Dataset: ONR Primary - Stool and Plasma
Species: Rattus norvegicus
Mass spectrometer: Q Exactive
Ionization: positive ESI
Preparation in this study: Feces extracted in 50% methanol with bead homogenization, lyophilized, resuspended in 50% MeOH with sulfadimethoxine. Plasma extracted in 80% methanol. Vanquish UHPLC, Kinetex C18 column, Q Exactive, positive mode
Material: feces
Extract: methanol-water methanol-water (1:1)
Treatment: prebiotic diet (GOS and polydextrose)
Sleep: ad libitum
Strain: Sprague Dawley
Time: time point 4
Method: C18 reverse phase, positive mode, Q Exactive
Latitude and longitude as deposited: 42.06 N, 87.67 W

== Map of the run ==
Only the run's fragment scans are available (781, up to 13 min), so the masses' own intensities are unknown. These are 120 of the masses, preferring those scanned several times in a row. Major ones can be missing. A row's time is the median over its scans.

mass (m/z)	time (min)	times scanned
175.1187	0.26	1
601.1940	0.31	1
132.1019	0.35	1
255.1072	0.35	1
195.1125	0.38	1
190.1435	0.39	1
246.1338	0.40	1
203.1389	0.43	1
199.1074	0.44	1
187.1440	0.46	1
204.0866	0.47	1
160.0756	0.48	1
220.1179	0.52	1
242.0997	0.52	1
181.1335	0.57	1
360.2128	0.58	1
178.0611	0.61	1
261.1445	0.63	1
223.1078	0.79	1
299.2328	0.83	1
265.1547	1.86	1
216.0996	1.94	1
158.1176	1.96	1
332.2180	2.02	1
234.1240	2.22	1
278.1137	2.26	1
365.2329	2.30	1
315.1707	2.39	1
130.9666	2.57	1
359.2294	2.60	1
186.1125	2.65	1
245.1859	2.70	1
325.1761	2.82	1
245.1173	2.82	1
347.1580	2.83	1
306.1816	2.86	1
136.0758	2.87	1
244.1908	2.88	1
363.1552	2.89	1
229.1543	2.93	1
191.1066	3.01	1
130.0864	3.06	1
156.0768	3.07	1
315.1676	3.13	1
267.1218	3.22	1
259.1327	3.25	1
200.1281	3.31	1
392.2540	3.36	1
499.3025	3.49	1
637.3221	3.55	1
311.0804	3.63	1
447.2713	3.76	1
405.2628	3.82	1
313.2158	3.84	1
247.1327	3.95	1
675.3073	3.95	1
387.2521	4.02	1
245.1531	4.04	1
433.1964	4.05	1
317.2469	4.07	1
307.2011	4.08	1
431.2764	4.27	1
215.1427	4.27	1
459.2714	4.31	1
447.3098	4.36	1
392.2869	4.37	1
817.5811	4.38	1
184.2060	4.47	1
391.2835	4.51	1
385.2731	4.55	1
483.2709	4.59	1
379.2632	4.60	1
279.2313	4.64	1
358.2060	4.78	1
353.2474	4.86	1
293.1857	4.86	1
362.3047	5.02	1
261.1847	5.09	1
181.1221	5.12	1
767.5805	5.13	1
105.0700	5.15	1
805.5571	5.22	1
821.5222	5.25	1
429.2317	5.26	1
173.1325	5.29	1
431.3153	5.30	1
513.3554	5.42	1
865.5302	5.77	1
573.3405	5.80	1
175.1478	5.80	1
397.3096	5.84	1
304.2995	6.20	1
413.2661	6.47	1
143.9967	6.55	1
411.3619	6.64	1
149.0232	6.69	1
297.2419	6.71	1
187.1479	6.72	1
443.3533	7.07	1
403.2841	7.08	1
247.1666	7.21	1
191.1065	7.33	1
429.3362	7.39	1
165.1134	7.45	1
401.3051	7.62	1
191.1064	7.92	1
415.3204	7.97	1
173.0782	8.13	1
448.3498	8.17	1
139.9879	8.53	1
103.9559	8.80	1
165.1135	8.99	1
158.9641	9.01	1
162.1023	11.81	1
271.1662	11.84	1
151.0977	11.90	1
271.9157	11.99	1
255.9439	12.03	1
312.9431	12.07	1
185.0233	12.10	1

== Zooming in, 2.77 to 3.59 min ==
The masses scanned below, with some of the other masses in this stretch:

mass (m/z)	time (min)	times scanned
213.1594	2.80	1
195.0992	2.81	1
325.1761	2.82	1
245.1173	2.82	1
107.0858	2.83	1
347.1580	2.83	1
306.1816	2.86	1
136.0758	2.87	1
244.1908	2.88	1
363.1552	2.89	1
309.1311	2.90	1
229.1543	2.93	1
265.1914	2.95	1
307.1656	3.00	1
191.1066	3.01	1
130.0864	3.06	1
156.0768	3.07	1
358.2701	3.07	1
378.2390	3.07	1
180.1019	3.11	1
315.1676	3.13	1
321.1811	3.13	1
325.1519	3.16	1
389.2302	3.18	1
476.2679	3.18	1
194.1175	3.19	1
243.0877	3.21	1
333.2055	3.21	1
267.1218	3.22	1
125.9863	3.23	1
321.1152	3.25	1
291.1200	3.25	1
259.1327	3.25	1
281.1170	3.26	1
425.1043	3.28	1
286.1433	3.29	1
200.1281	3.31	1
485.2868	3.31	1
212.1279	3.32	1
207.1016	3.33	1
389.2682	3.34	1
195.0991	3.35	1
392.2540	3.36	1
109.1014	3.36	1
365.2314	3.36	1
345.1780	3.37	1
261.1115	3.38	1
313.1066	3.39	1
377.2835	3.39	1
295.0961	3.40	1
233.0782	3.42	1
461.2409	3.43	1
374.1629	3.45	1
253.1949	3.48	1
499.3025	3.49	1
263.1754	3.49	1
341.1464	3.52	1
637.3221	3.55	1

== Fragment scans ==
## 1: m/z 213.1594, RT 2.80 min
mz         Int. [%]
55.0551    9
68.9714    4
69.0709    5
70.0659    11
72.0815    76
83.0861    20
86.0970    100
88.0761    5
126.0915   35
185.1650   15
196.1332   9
Composition C11H21N2O2+; not identified further.
Assigned peaks:
  196.1332 C11H18NO2+
  185.1650 C10H21N2O+
  126.0915 C7H12NO+
  88.0761 C4H10NO+
  86.0970 C5H12N+
  83.0861 C6H11+
  72.0815 C4H10N+
  70.0659 C4H8N+
  69.0709 C5H9+
  55.0551 C4H7+

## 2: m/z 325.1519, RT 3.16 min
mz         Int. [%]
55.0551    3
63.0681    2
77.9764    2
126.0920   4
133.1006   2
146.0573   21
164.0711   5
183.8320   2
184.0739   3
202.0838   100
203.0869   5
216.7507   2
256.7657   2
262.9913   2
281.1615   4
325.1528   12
Likely formula C17H22N2O3 ([M+Na]+, ion C17H22N2NaO3+).
Assigned peaks:
  325.1528 C17H22N2NaO3+ (precursor)
  202.0838 C10H13NNaO2+
  164.0711 C9H10NO2+
  146.0573 C7H9NNaO+

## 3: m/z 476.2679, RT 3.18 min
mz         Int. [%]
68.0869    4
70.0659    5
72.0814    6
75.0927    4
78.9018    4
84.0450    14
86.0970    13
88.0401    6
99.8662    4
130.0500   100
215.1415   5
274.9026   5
Fragments with one fitting formula: 130.0500 C5H8NO3+, 86.0970 C5H12N+, 84.0450 C4H6NO+, 72.0814 C4H10N+.

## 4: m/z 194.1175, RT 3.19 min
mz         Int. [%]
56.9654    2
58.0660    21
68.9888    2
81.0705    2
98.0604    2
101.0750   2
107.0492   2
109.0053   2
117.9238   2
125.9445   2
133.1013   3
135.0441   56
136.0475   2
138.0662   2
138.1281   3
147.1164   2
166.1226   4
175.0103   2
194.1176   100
[M]+ of C11H16NO2; best candidate, uncertain: (4-carboxyphenyl)methyl-trimethylazanium, C[N+](C)(C)Cc1ccc(C(=O)O)cc1.
Assigned peaks:
  194.1176 C11H16NO2+ (precursor)
  166.1226 C10H16NO+
  138.1281 C9H16N+
  135.0441 C8H7O2+
  133.1013 C10H13+
  58.0660 C3H8N+
Candidates for C11H16NO2 [M]+, with the chance of each:
  (4-carboxyphenyl)methyl-trimethylazanium, C[N+](C)(C)Cc1ccc(C(=O)O)cc1 (55%)
  (3-carboxyphenyl)methyl-trimethylazanium, C[N+](C)(C)Cc1cccc(C(=O)O)c1 (6%)
  none of these (39%)

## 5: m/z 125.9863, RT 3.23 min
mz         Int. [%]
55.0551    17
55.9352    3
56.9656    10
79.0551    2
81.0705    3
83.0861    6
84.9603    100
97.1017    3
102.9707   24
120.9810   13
Likely inorganic or metal-containing ion. A better scan would help confirm this.

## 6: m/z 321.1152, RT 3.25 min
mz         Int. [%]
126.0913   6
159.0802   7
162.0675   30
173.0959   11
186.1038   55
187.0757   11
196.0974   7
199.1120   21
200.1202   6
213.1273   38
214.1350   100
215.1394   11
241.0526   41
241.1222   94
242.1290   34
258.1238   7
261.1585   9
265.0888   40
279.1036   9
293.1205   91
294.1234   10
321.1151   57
Candidate ion formulas, none certain: C17H21O4S+ 0.58. The first would be C17H20O4S as [M+H]+. If C17H21O4S+: assigned product ions: 293.1205 C16H21O3S+, 265.0888 C14H17O3S+, 241.1222 C16H17O2+, 241.0526 C11H13O4S+, 213.1273 C15H17O+, 199.1120 C14H15O+, 187.0757 C12H11O2+, 173.0959 C12H13O+, 159.0802 C11H11O+. Precursor loses CO to 293.1205.

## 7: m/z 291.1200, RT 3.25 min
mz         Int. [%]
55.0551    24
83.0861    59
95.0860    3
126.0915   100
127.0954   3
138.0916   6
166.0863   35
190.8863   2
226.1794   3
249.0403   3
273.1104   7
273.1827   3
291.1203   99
Tentative composition C14H20NaO5+. A better scan would help confirm this.

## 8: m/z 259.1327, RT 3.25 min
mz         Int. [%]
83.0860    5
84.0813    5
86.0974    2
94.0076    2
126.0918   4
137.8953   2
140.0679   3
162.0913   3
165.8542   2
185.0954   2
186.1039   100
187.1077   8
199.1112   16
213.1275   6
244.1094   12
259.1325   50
Likely formula C16H18O3 ([M+H]+, ion C16H19O3+).
Assigned peaks:
  259.1325 C16H19O3+ (precursor)
  244.1094 C15H16O3+•
  213.1275 C15H17O+
  199.1112 C14H15O+
  186.1039 C13H14O+•
  83.0860 C6H11+

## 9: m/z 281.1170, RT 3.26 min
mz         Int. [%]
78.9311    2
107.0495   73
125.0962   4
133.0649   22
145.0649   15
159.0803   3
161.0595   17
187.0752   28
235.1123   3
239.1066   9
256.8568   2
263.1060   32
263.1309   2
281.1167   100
Composition C18H17O3+; not identified further.
Assigned peaks:
  281.1167 C18H17O3+ (precursor)
  239.1066 C16H15O2+
  235.1123 C17H15O+
  187.0752 C12H11O2+
  161.0595 C10H9O2+
  159.0803 C11H11O+
  145.0649 C10H9O+
  133.0649 C9H9O+
  107.0495 C7H7O+
Candidates, with the chance of each:
  Enterolactone, O=C1OCC(Cc2cccc(O)c2)C1Cc1cccc(O)c1 as [M+H-H2O]+ (24%)
  O=CC(=Cc1ccc(O)cc1)CC=Cc1ccc(O)cc1 as [M+H]+ (9%)
  none of these (67%)

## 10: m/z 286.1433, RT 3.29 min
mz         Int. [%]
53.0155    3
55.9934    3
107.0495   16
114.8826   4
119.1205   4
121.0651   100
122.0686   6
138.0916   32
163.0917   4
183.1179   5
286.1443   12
[M+H]+ of C17H19NO3, probably 3-(4-hydroxyphenyl)-N-[2-(4-hydroxyphenyl)ethyl]propanamide, O=C(CCc1ccc(O)cc1)NCCc1ccc(O)cc1. Likely class: Phenols.
Assigned peaks:
  286.1443 C17H20NO3+ (precursor)
  183.1179 C14H15+
  138.0916 C8H12NO+ (piece *NCCc1ccc(O)cc1)
  121.0651 C8H9O+ (piece *CCc1ccc(O)cc1)
  107.0495 C7H7O+ hydroxybenzyl
Candidates for C17H19NO3 [M+H]+, with the chance of each:
  3-(4-hydroxyphenyl)-N-[2-(4-hydroxyphenyl)ethyl]propanamide, O=C(CCc1ccc(O)cc1)NCCc1ccc(O)cc1 (72%)
  none of these (28%)

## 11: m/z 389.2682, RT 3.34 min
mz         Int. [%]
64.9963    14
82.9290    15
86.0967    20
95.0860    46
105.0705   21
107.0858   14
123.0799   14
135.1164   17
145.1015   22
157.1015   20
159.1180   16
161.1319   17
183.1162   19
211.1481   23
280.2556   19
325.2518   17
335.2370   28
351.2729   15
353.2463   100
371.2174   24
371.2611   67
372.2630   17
Precursor loses 3 H2O to 335.2370. Fragments with one fitting formula: 157.1015 C12H13+, 145.1015 C11H13+, 107.0858 C8H11+, 105.0705 C8H9+, 95.0860 C7H11+, 86.0967 C5H12N+. Possible markers: 86.0967 (leucine or isoleucine immonium).

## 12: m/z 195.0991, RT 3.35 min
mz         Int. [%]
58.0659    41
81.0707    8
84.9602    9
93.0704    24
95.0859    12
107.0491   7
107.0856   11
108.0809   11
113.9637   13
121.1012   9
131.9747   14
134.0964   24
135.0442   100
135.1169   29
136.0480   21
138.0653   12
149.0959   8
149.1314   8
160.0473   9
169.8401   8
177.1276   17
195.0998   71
Fragments with one fitting formula: 95.0859 C7H11+.

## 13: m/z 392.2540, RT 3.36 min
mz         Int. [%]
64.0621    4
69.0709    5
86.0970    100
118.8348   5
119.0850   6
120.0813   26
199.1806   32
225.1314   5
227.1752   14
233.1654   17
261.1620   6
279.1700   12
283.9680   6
Likely formula C21H33N3O4 ([M+H]+, ion C21H34N3O4+). Likely class: Polypeptides.
Assigned peaks:
  279.1700 C15H23N2O3+
  233.1654 C14H21N2O+
  227.1752 C12H23N2O2+
  199.1806 C11H23N2O+
  120.0813 C8H10N+
  119.0850 C9H11+
  86.0970 C5H12N+
  69.0709 C5H9+
Candidates for C21H33N3O4 [M+H]+, with the chance of each:
  Leu-Leu-Phe, CC(C)CC(N)C(=O)NC(CC(C)C)C(=O)NC(Cc1ccccc1)C(=O)O (14%)
  Ile-Leu-Phe, CCC(C)C(N)C(=O)NC(CC(C)C)C(=O)NC(Cc1ccccc1)C(=O)O (5%)
  Ile-Ile-Phe, CCC(C)C(N)C(=O)NC(C(=O)NC(Cc1ccccc1)C(=O)O)C(C)CC (4%)
  Leu-Ile-Phe, CCC(C)C(NC(=O)C(N)CC(C)C)C(=O)NC(Cc1ccccc1)C(=O)O (3%)
  none of these (74%)

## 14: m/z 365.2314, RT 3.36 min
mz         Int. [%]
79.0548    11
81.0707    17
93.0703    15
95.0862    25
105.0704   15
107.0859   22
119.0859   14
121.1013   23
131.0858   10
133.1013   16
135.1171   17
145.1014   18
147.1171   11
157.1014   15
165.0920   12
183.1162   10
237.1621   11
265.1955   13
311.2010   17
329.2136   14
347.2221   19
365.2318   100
Likely formula C21H32O5 ([M+H]+, ion C21H33O5+).
Assigned peaks:
  365.2318 C21H33O5+ (precursor)
  347.2221 C21H31O4+
  311.2010 C21H27O2+
  265.1955 C20H25+
  183.1162 C14H15+
  165.0920 C10H13O2+
  157.1014 C12H13+
  147.1171 C11H15+
  145.1014 C11H13+
  135.1171 C10H15+
  133.1013 C10H13+
  131.0858 C10H11+
  121.1013 C9H13+
  119.0859 C9H11+
  107.0859 C8H11+
  105.0704 C8H9+
  95.0862 C7H11+
  93.0703 C7H9+
  81.0707 C6H9+
  79.0548 C6H7+
Candidates for C21H32O5 [M+H]+, with the chance of each:
  Tetrahydrocortisone, CC12CCC(O)CC1CCC1C2C(=O)CC2(C)C1CCC2(O)C(=O)CO (45%)
  Tetrahydroaldosterone, CC12CCC(O)CC1CCC1C2C2CC3(C(O)O2)C(C(=O)CO)CCC13 (10%)
  CC12CCC(O)CC1CCC1C2C(=O)CC2(C)C(CC(=O)O)CC(O)C12 (4%)
  Tenacigenin B, CC(=O)C1CCC23OC24CCC2CC(O)CCC2(C)C4C(O)C(O)C13C (3%)
  none of these (38%)

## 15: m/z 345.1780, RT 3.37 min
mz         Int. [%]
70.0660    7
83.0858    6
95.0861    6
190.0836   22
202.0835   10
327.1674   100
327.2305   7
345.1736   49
Candidate ion formulas, none certain: C20H23F2N2O+ 0.76; C17H26N2NaO4+ 0.24. The first would be C20H22F2N2O as [M+H]+. If C20H23F2N2O+: fragments: 327.1674 C20H21F2N2+, 95.0861 C7H11+, 83.0858 C6H11+, 70.0660 C4H8N+. Precursor loses H2O to 327.1674.

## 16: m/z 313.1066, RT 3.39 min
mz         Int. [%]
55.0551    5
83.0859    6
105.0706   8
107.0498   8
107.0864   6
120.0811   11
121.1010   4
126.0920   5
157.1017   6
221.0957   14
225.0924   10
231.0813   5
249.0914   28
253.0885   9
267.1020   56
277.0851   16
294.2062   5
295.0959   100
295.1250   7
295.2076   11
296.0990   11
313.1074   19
Precursor loses H2O to 295.0959, CH2O2 to 267.1020, CH2O2 + H2O to 249.0914. Fragments with one fitting formula: 157.1017 C12H13+, 120.0811 C8H10N+, 107.0498 C7H7O+, 105.0706 C8H9+, 83.0859 C6H11+.

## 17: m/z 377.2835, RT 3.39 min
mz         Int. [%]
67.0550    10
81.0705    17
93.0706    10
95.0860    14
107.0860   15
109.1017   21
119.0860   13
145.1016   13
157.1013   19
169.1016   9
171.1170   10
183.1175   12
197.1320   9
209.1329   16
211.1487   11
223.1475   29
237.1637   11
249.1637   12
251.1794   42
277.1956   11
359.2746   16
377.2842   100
Likely formula C27H40O3 ([M+H-2H2O]+, ion C27H37O+). Likely class: Steroids and steroid derivatives.
Assigned peaks:
  377.2842 C27H37O+ (precursor)
  359.2746 C27H35+
  277.1956 C21H25+
  251.1794 C19H23+
  249.1637 C19H21+
  237.1637 C18H21+
  211.1487 C16H19+
  209.1329 C16H17+
  197.1320 C15H17+
  183.1175 C14H15+
  171.1170 C13H15+
  169.1016 C13H13+
  157.1013 C12H13+
  145.1016 C11H13+
  119.0860 C9H11+
  109.1017 C8H13+
  107.0860 C8H11+
  95.0860 C7H11+
  93.0706 C7H9+
  81.0705 C6H9+
  67.0550 C5H7+
Candidates for C27H40O3 [M+H-2H2O]+, with the chance of each:
  Calcipotriol, C=C1C(=CC=C2CCCC3(C)C2CCC3C(C)C=CC(O)C2CC2)CC(O)CC1O (37%)
  CC(C=CC(O)C1CC1)C1CCC2C3=CC=C4CC(O)CC(O)C4(C)C3CCC21C (16%)
  none of these (47%)

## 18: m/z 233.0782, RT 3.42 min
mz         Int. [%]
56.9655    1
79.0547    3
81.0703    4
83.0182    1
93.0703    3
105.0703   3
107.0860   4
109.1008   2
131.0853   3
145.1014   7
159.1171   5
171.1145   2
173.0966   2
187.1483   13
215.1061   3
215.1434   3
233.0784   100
Likely formula C11H14O4 ([M+Na]+, ion C11H14NaO4+).
Assigned peaks:
  233.0784 C11H14NaO4+ (precursor)
  131.0853 C10H11+
  109.1008 C8H13+
  107.0860 C8H11+
  105.0703 C8H9+
  93.0703 C7H9+
  81.0703 C6H9+
  79.0547 C6H7+
Candidates for C11H14O4 [M+Na]+, with the chance of each:
  COc1ccc(CCC(=O)O)cc1OC (13%)
  none of these (87%)

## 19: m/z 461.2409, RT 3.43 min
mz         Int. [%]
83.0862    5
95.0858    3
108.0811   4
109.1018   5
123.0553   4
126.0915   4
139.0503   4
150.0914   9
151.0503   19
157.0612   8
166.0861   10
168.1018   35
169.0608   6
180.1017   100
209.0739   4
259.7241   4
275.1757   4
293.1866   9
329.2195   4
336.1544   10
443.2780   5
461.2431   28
Fragments with one fitting formula: 169.0608 C7H9N2O3+, 157.0612 C6H9N2O3+, 150.0914 C9H12NO+, 109.1018 C8H13+, 83.0862 C6H11+.

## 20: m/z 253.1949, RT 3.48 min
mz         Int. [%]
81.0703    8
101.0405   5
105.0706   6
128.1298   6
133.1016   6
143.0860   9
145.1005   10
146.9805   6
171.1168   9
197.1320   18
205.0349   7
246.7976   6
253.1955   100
Tentative composition C19H25+.
Assigned peaks:
  253.1955 C19H25+ (precursor)
  197.1320 C15H17+
  171.1168 C13H15+
  145.1005 C11H13+
  143.0860 C11H11+
  133.1016 C10H13+
  105.0706 C8H9+
  81.0703 C6H9+

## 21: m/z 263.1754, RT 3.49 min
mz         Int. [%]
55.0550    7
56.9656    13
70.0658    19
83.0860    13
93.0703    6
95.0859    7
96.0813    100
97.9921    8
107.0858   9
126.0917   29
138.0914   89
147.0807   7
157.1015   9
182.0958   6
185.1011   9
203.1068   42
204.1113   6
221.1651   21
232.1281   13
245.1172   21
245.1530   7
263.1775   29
Tentative composition C15H23N2O2+.
Assigned peaks:
  263.1775 C15H23N2O2+ (precursor)
  221.1651 C13H21N2O+
  203.1068 C13H15O2+
  182.0958 C13H12N+
  157.1015 C12H13+
  147.0807 C10H11O+
  138.0914 C8H12NO+
  126.0917 C7H12NO+
  107.0858 C8H11+
  96.0813 C6H10N+
  95.0859 C7H11+
  93.0703 C7H9+
  83.0860 C6H11+
  70.0658 C4H8N+
  55.0550 C4H7+

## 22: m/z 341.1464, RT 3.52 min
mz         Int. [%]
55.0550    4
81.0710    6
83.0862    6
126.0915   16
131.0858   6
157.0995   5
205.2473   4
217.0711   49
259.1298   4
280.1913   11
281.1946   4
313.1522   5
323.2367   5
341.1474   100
Tentative composition C17H22N2NaO4+. A better scan would help confirm this.
Assigned peaks:
  341.1474 C17H22N2NaO4+ (precursor)
  313.1522 C16H22N2NaO3+
  217.0711 C10H12NNaO3+•
  131.0858 C10H11+
  126.0915 C7H12NO+
  83.0862 C6H11+
  81.0710 C6H9+
  55.0550 C4H7+

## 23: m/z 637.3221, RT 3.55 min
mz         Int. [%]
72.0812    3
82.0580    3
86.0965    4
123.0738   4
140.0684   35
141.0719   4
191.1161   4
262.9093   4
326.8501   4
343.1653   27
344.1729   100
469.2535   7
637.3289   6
Tentative composition C34H45N4O8+. Another ion of the same compound would help confirm this.
Assigned peaks:
  637.3289 C34H45N4O8+ (precursor)
  344.1729 C19H24N2O4+•
  343.1653 C19H23N2O4+

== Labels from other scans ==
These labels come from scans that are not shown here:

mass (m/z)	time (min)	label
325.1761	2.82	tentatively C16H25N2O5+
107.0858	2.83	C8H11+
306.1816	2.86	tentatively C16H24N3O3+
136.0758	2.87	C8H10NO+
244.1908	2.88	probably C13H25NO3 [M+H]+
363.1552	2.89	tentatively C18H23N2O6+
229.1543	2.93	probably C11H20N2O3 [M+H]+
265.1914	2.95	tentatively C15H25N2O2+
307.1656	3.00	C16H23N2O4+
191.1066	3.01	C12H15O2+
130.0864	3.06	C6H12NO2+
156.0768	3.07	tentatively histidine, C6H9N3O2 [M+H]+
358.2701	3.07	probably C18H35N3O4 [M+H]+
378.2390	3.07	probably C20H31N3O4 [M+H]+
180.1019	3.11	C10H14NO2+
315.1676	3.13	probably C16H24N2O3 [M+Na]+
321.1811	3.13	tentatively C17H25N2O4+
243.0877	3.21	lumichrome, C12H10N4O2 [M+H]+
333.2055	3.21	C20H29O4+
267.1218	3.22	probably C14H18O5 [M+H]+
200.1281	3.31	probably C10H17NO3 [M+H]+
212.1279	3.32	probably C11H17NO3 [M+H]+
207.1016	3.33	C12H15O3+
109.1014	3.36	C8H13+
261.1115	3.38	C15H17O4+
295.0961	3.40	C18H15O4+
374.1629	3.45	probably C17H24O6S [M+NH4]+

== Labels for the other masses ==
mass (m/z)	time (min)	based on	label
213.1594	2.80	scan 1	C11H21N2O2+
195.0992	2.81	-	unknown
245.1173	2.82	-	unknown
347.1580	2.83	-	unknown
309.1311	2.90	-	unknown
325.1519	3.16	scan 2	probably C17H22N2O3 [M+Na]+
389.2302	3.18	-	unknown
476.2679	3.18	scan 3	unknown
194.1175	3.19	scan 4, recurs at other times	tentatively (4-carboxyphenyl)methyl-trimethylazanium, C11H16NO2 [M]+, usually a lab contaminant (perhaps background, or a peak's tail)
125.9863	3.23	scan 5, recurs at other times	probably an inorganic or metal-containing ion (perhaps background, or a peak's tail)
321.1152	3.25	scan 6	unknown
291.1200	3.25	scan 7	tentatively C14H20NaO5+
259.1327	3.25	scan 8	probably C16H18O3 [M+H]+
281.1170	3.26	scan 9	C18H17O3+
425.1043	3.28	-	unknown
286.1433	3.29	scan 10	likely 3-(4-hydroxyphenyl)-N-[2-(4-hydroxyphenyl)ethyl]propanamide, C17H19NO3 [M+H]+
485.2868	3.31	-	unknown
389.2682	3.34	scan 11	unknown
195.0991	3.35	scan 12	unknown
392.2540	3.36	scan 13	probably C21H33N3O4 [M+H]+
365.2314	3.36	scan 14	probably C21H32O5 [M+H]+
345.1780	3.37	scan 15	unknown
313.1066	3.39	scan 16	unknown
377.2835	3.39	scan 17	probably C27H40O3 [M+H-2H2O]+
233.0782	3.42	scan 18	probably C11H14O4 [M+Na]+
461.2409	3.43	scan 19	unknown
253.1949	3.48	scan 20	tentatively C19H25+
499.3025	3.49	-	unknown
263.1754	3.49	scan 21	tentatively C15H23N2O2+
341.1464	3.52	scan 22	tentatively C17H22N2NaO4+
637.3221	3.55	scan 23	tentatively C34H45N4O8+